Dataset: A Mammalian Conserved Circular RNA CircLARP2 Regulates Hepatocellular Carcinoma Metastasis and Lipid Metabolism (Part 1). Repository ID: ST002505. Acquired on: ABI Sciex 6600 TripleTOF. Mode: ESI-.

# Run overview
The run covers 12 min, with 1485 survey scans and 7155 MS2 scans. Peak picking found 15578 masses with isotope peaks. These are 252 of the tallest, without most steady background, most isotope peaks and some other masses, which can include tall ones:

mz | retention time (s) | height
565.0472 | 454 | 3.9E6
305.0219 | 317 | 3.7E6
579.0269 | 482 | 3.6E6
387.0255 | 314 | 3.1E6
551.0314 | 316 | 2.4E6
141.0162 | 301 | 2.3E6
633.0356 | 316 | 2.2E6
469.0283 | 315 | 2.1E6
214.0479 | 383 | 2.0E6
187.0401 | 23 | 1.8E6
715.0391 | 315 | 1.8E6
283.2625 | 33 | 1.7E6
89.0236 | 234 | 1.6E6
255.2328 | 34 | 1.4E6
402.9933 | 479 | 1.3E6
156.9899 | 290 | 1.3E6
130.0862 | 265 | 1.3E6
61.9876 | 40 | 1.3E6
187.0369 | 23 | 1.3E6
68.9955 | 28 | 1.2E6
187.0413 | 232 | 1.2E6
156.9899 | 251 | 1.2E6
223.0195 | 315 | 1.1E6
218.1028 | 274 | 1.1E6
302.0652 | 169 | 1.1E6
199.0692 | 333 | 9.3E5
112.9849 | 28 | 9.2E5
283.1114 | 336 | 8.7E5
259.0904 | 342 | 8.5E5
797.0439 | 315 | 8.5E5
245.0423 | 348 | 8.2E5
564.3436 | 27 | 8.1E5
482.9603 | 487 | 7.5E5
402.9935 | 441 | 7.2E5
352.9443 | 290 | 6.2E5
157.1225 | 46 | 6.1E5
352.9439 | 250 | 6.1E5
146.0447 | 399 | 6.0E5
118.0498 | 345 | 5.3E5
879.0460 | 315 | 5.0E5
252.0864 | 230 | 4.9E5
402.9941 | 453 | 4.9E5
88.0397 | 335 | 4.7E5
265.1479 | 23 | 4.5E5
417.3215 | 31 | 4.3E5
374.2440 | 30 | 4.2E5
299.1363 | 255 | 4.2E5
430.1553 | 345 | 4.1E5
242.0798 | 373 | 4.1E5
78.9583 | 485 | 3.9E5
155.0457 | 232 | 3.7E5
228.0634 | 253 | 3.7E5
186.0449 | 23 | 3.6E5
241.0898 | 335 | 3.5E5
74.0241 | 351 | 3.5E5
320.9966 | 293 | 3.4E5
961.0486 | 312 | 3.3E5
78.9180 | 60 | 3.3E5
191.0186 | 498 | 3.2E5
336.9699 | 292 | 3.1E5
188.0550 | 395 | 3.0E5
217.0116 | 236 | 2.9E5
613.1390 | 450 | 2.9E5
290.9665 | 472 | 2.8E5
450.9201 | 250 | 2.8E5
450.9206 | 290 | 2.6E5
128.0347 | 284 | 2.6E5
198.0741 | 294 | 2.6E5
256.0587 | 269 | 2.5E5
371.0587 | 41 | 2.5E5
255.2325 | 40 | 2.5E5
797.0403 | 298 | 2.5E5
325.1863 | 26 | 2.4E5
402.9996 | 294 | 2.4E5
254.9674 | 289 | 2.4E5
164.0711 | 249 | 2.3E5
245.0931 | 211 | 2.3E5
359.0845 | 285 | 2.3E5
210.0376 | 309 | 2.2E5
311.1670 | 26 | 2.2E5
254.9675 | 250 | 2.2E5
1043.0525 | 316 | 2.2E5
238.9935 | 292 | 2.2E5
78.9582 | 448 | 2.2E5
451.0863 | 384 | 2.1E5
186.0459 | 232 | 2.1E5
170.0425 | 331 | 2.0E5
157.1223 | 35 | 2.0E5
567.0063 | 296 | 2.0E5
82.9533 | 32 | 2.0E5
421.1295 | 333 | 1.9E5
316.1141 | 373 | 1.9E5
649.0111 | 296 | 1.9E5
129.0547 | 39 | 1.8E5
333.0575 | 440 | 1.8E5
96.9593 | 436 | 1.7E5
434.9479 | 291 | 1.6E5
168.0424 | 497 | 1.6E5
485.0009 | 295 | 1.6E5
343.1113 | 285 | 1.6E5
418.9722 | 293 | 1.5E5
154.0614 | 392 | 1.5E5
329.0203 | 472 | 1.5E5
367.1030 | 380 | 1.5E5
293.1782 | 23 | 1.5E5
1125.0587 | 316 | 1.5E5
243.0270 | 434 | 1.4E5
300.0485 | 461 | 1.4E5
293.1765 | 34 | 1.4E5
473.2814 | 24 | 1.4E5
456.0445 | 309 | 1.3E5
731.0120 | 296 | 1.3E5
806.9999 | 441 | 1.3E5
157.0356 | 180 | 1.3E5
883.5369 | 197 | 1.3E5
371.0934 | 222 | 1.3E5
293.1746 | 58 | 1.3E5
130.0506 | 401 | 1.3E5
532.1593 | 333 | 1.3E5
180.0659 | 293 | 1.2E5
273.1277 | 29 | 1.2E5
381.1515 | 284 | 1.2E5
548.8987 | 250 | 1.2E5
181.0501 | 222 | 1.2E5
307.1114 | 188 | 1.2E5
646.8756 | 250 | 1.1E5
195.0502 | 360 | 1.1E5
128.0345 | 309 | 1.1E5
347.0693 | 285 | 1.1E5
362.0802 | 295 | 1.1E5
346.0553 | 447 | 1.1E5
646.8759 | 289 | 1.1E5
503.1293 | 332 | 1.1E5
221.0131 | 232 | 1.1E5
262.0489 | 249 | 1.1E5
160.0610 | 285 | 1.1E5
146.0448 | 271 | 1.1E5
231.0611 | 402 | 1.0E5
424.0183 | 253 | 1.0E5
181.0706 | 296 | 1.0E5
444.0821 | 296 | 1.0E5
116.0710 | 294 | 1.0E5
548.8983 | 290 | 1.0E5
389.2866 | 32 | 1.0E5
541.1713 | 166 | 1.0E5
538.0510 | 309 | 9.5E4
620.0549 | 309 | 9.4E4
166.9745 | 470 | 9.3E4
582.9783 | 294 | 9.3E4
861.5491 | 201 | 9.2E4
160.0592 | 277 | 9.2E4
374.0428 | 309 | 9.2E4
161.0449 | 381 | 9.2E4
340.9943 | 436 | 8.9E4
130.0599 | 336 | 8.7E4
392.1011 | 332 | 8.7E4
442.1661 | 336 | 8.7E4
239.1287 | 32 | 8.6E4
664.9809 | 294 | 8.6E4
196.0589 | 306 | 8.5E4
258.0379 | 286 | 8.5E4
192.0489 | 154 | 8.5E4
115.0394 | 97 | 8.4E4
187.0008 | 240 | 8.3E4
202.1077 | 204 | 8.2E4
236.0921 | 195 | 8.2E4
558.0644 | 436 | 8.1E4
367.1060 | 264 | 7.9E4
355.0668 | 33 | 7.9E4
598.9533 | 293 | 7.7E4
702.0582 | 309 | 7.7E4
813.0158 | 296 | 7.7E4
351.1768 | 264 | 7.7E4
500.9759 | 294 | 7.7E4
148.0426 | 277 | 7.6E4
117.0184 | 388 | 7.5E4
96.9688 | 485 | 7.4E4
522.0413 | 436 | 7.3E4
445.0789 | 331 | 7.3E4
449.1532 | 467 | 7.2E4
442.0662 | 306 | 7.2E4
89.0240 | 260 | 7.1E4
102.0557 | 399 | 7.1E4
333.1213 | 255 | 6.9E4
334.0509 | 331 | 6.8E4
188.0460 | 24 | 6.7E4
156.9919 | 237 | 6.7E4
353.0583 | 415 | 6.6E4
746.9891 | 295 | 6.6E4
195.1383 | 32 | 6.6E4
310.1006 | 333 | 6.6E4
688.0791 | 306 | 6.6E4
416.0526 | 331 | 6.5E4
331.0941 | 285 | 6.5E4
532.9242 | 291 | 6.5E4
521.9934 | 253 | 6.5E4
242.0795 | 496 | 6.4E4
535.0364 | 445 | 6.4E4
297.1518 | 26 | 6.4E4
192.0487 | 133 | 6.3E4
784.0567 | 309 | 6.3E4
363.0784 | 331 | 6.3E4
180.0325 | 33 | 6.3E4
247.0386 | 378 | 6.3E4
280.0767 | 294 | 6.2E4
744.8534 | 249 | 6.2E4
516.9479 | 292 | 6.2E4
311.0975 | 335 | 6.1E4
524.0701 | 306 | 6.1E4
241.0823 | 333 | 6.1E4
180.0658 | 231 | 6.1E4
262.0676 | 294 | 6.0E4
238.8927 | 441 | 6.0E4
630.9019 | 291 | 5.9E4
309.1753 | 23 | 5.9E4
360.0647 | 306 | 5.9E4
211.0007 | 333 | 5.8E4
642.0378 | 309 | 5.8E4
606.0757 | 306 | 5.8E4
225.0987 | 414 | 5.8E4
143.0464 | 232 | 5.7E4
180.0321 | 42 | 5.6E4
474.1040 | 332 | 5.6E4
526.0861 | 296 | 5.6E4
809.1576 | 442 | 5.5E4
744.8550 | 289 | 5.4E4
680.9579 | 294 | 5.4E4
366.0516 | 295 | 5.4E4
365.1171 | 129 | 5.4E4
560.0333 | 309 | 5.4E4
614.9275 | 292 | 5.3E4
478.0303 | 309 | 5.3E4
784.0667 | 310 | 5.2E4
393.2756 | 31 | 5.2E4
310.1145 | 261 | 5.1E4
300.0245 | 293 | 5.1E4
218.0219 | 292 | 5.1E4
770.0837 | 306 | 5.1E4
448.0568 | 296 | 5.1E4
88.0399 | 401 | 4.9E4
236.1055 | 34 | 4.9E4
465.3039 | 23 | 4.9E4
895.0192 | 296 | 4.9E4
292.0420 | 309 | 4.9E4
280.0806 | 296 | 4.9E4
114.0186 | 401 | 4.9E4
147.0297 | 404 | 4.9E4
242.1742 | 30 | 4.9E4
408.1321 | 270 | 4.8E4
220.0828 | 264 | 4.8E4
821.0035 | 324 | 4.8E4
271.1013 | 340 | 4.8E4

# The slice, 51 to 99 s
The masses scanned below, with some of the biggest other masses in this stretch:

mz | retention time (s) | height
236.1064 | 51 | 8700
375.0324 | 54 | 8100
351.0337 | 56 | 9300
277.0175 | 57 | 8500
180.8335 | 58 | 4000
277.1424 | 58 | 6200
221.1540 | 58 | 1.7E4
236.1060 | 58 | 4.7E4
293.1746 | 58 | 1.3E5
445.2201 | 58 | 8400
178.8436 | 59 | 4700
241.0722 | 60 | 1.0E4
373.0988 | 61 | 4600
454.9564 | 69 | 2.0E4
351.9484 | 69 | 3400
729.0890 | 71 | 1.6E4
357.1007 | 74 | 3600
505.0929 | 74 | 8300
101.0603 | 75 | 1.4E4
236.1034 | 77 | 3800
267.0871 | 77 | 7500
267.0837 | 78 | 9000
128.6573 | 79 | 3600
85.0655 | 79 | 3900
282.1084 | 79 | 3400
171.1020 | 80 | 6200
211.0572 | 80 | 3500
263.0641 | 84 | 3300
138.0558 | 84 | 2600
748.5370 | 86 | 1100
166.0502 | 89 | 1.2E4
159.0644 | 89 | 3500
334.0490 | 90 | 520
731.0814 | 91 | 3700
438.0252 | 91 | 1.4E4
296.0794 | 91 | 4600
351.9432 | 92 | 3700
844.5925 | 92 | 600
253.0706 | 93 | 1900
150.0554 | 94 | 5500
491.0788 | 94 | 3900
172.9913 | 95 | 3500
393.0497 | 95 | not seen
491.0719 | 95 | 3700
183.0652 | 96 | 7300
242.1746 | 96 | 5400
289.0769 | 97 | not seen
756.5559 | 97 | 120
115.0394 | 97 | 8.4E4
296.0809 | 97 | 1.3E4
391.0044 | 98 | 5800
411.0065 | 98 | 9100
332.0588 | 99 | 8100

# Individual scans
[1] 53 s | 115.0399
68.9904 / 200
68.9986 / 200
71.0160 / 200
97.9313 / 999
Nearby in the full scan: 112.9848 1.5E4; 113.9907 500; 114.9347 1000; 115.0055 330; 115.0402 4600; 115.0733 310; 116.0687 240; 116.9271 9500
Tentative composition C5H7O3-. A better scan would help confirm this. Some main peaks are unassigned, so the spectrum may be mixed.

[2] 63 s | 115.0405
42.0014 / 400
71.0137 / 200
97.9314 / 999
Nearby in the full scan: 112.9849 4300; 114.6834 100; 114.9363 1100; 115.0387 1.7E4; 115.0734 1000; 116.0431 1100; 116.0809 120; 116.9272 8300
Tentative composition C5H7O3-. Some main peaks are unassigned, so the spectrum may be mixed.

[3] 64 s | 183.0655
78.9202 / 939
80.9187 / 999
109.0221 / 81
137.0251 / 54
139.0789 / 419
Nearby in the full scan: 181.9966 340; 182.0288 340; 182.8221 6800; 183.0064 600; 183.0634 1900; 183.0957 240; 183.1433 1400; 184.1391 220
Tentative composition C9H11O4-. This spectrum alone may not be enough to confirm it. Some main peaks are unassigned, so the spectrum may be mixed. The spectrum may be mixed.

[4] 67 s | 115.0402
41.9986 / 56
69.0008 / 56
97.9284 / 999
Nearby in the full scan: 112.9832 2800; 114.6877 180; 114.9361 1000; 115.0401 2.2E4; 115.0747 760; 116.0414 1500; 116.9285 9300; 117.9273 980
C5H7O3-; most likely C5H8O3 as [M-H]-. No structure assigned. Some main peaks are unassigned, so the spectrum may be mixed.

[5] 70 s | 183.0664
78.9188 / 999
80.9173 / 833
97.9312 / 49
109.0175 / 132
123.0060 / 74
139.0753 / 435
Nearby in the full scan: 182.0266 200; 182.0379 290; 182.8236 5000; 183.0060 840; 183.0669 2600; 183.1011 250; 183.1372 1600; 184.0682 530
Tentative composition C9H11O4-. This spectrum alone may not be enough to confirm it. Some main peaks are unassigned, so the spectrum may be mixed. The spectrum may be mixed.

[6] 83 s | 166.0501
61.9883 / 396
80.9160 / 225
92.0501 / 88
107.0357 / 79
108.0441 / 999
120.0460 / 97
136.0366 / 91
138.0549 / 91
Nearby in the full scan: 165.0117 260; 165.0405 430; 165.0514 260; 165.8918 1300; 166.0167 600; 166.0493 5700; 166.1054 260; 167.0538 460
Composition C8H8NO3-; not identified further. A better scan would help confirm this.

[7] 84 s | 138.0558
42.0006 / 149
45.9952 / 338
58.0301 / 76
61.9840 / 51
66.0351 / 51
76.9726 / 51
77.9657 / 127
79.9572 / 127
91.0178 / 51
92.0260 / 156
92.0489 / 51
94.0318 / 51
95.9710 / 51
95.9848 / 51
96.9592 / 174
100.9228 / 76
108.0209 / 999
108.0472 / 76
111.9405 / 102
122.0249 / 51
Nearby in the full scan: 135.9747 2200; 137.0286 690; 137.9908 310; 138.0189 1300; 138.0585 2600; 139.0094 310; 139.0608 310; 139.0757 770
Composition C7H8NO2-; not identified further. Possibly formed in the source. Estimated probability 0.96.
Fragment ions: 58.0301 C2H4NO- loss of C5H4O; 66.0351 C4H4N- loss of C3H4O2; 92.0260 C6H4O-•; 108.0209 C6H4O2-•; 122.0249 C6H4NO2- loss of CH4

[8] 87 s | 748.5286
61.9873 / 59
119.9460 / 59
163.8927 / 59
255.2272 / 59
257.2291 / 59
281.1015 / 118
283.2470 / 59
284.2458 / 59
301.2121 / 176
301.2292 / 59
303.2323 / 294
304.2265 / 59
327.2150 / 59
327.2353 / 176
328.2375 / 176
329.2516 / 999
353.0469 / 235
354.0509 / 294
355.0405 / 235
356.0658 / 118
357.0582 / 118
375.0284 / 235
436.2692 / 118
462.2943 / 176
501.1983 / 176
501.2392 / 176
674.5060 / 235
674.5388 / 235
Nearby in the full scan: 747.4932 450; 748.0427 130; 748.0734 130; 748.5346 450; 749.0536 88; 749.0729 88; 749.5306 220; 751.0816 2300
Tentative composition C43H75NO7P-.

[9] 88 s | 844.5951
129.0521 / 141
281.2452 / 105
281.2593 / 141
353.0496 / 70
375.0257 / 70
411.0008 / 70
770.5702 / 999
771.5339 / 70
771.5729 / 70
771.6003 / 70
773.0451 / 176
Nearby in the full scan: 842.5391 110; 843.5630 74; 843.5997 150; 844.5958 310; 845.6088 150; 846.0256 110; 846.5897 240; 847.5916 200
Tentatively the lipid PC 36:3 (C44H82NO8P, [M+CH3COO]-). What was isolated is the M+2 isotope of that ion. Estimated probability 0.52.

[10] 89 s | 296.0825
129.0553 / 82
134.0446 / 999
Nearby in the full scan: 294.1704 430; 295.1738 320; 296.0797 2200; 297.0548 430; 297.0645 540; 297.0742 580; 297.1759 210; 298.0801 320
[M-H]- of C11H15N5O3S; best candidate, uncertain: 5'-methylthioadenosine, CSCC1OC(n2cnc3c(N)ncnc32)C(O)C1O. Estimated probability 0.52.
Structure candidates for C11H15N5O3S [M-H]-, most likely first: 5'-methylthioadenosine, CSCC1OC(n2cnc3c(N)ncnc32)C(O)C1O (52%); other (48%)
Fragment ions: 129.0553 C6H9O3-

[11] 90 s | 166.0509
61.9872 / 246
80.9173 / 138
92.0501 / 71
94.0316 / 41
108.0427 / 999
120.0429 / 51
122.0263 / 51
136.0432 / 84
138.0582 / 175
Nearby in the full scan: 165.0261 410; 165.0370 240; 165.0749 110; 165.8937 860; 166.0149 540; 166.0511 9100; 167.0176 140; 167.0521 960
Composition C8H8NO3-; not identified further. A better scan would help confirm this. Some main peaks are unassigned, so the spectrum may be mixed.

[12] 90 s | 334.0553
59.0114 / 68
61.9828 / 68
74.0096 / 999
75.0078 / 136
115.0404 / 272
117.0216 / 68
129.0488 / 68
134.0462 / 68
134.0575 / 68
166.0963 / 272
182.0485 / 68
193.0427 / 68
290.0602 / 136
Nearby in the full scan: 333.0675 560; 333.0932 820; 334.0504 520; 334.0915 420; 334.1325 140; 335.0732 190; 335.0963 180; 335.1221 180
Small ions: 115.0404 C5H7O3-, 75.0078 C2H3O3-.

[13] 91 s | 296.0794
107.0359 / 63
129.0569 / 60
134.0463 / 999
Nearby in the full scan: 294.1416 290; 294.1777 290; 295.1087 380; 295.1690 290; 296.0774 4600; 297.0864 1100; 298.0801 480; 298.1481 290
[M-H]- of C11H15N5O3S; best candidate, uncertain: 5'-methylthioadenosine, CSCC1OC(n2cnc3c(N)ncnc32)C(O)C1O. Estimated probability 0.52.
Structure candidates for C11H15N5O3S [M-H]-, most likely first: 5'-methylthioadenosine, CSCC1OC(n2cnc3c(N)ncnc32)C(O)C1O (52%); other (48%)
Fragment ions: 107.0359 C4H3N4-; 134.0463 C5H4N5-

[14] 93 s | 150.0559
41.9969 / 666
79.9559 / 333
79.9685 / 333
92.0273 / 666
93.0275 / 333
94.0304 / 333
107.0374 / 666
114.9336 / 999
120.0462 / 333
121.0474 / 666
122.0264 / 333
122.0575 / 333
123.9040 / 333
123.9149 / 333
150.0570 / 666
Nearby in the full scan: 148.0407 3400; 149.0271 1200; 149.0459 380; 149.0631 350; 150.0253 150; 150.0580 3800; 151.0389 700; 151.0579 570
C8H8NO2-; most likely C8H9NO2 as [M-H]-. No structure assigned. Some main peaks are unassigned, so the spectrum may be mixed.

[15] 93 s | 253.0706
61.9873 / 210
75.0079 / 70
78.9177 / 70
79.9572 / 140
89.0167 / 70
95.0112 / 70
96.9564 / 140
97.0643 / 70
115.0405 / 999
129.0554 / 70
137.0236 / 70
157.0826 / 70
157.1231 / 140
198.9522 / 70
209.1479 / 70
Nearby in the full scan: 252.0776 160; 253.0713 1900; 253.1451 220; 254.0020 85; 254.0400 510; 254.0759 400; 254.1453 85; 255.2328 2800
Small ions: 115.0405 C5H7O3-, 75.0079 C2H3O3-.

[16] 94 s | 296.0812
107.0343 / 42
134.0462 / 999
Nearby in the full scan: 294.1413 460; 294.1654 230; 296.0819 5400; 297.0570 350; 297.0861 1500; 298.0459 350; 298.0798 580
[M-H]- of C11H15N5O3S; best candidate, uncertain: 5'-methylthioadenosine, CSCC1OC(n2cnc3c(N)ncnc32)C(O)C1O. Estimated probability 0.52.
Structure candidates for C11H15N5O3S [M-H]-, most likely first: 5'-methylthioadenosine, CSCC1OC(n2cnc3c(N)ncnc32)C(O)C1O (52%); other (48%)
Fragment ions: 134.0462 C5H4N5-

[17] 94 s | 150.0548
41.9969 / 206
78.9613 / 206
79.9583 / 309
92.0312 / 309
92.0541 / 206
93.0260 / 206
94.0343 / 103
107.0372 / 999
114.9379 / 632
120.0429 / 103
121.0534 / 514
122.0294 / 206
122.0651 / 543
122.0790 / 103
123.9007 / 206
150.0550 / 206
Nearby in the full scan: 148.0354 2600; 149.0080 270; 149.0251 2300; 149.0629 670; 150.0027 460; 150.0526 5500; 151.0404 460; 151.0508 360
C8H8NO2-; most likely C8H9NO2 as [M-H]-. No structure assigned. Some main peaks are unassigned, so the spectrum may be mixed.

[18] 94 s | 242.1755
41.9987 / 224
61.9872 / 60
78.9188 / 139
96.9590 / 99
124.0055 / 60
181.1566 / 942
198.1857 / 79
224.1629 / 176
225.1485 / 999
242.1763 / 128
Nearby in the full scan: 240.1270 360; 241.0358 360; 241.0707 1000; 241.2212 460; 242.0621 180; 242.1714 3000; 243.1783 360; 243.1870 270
Composition C13H24NO3-; not identified further. A better scan would help confirm this.

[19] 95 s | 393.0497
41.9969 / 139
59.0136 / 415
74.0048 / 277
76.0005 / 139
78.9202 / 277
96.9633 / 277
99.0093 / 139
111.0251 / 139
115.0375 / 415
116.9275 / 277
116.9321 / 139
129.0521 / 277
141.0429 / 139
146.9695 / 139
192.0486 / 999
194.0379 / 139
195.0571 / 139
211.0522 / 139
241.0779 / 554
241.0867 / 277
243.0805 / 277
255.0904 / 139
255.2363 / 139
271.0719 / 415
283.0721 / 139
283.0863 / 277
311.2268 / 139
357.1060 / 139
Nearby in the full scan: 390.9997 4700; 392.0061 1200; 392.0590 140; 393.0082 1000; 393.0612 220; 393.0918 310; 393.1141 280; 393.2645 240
Small ions: 99.0093 C4H3O3-, 59.0136 C2H3O2-.

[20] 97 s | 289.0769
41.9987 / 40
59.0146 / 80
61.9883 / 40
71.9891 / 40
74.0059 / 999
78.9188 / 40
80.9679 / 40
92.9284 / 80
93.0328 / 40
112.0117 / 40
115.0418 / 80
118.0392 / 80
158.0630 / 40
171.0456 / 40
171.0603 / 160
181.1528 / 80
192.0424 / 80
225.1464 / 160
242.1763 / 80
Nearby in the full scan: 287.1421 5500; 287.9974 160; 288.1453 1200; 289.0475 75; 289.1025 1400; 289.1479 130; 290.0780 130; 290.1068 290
Formula candidates: C13H13N4O2S- 0.13. Small ions: 59.0146 C2H3O2-.

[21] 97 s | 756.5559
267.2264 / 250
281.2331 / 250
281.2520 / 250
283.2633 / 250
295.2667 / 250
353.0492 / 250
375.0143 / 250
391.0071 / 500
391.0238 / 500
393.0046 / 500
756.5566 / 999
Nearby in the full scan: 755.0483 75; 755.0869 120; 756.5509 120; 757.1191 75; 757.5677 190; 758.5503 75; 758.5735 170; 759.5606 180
Tentative composition C42H79NO8P-. The spectrum may be mixed.

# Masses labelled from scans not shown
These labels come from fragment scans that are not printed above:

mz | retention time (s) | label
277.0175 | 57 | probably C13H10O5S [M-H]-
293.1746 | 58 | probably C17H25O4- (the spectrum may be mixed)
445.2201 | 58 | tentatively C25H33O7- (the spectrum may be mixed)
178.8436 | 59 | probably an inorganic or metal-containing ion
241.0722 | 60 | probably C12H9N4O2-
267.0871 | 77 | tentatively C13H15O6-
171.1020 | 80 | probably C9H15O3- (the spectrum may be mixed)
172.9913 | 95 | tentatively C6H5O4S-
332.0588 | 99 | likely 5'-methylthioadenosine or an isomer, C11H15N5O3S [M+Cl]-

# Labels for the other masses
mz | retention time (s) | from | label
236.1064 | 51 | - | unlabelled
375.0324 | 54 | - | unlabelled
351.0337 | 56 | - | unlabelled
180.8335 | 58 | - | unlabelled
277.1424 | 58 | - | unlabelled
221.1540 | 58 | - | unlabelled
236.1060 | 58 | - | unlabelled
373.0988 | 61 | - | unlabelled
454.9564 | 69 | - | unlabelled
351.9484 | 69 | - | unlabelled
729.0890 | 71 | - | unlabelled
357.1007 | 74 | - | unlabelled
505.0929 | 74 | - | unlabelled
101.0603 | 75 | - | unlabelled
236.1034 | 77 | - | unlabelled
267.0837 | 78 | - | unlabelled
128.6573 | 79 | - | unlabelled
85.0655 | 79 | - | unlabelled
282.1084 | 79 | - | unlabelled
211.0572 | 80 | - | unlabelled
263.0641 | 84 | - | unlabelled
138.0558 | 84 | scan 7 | C7H8NO2-
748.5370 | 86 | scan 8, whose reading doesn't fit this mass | unlabelled
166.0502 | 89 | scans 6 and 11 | probably C8H8NO3-
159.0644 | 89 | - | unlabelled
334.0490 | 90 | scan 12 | unlabelled
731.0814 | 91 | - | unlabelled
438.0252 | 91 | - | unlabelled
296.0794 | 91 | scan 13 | tentatively 5'-methylthioadenosine, C11H15N5O3S [M-H]-
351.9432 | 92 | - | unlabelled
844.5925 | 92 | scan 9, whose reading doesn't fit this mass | unlabelled
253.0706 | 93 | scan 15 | unlabelled
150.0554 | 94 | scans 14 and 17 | probably C8H9NO2 [M-H]- (the spectrum may be mixed)
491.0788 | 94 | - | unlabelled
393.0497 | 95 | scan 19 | unlabelled
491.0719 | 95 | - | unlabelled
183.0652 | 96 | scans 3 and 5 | tentatively C9H11O4- (the spectrum may be mixed)
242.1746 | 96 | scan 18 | probably C13H24NO3-
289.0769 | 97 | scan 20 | unlabelled
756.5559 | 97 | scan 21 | tentatively C42H79NO8P- (the spectrum may be mixed)
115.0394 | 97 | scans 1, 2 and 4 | probably C5H8O3 [M-H]- (the spectrum may be mixed)
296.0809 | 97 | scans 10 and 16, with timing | probably [M-H]- of the molecule that gives 332.0588 (likely 5'-methylthioadenosine or an isomer)
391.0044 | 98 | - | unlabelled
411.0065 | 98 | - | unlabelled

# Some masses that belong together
- At 99 s, 2 masses probably come from one molecule, likely 5'-methylthioadenosine or an isomer (C11H15N5O3S): 332.0588 [M+Cl]- and 296.0809 [M-H]-.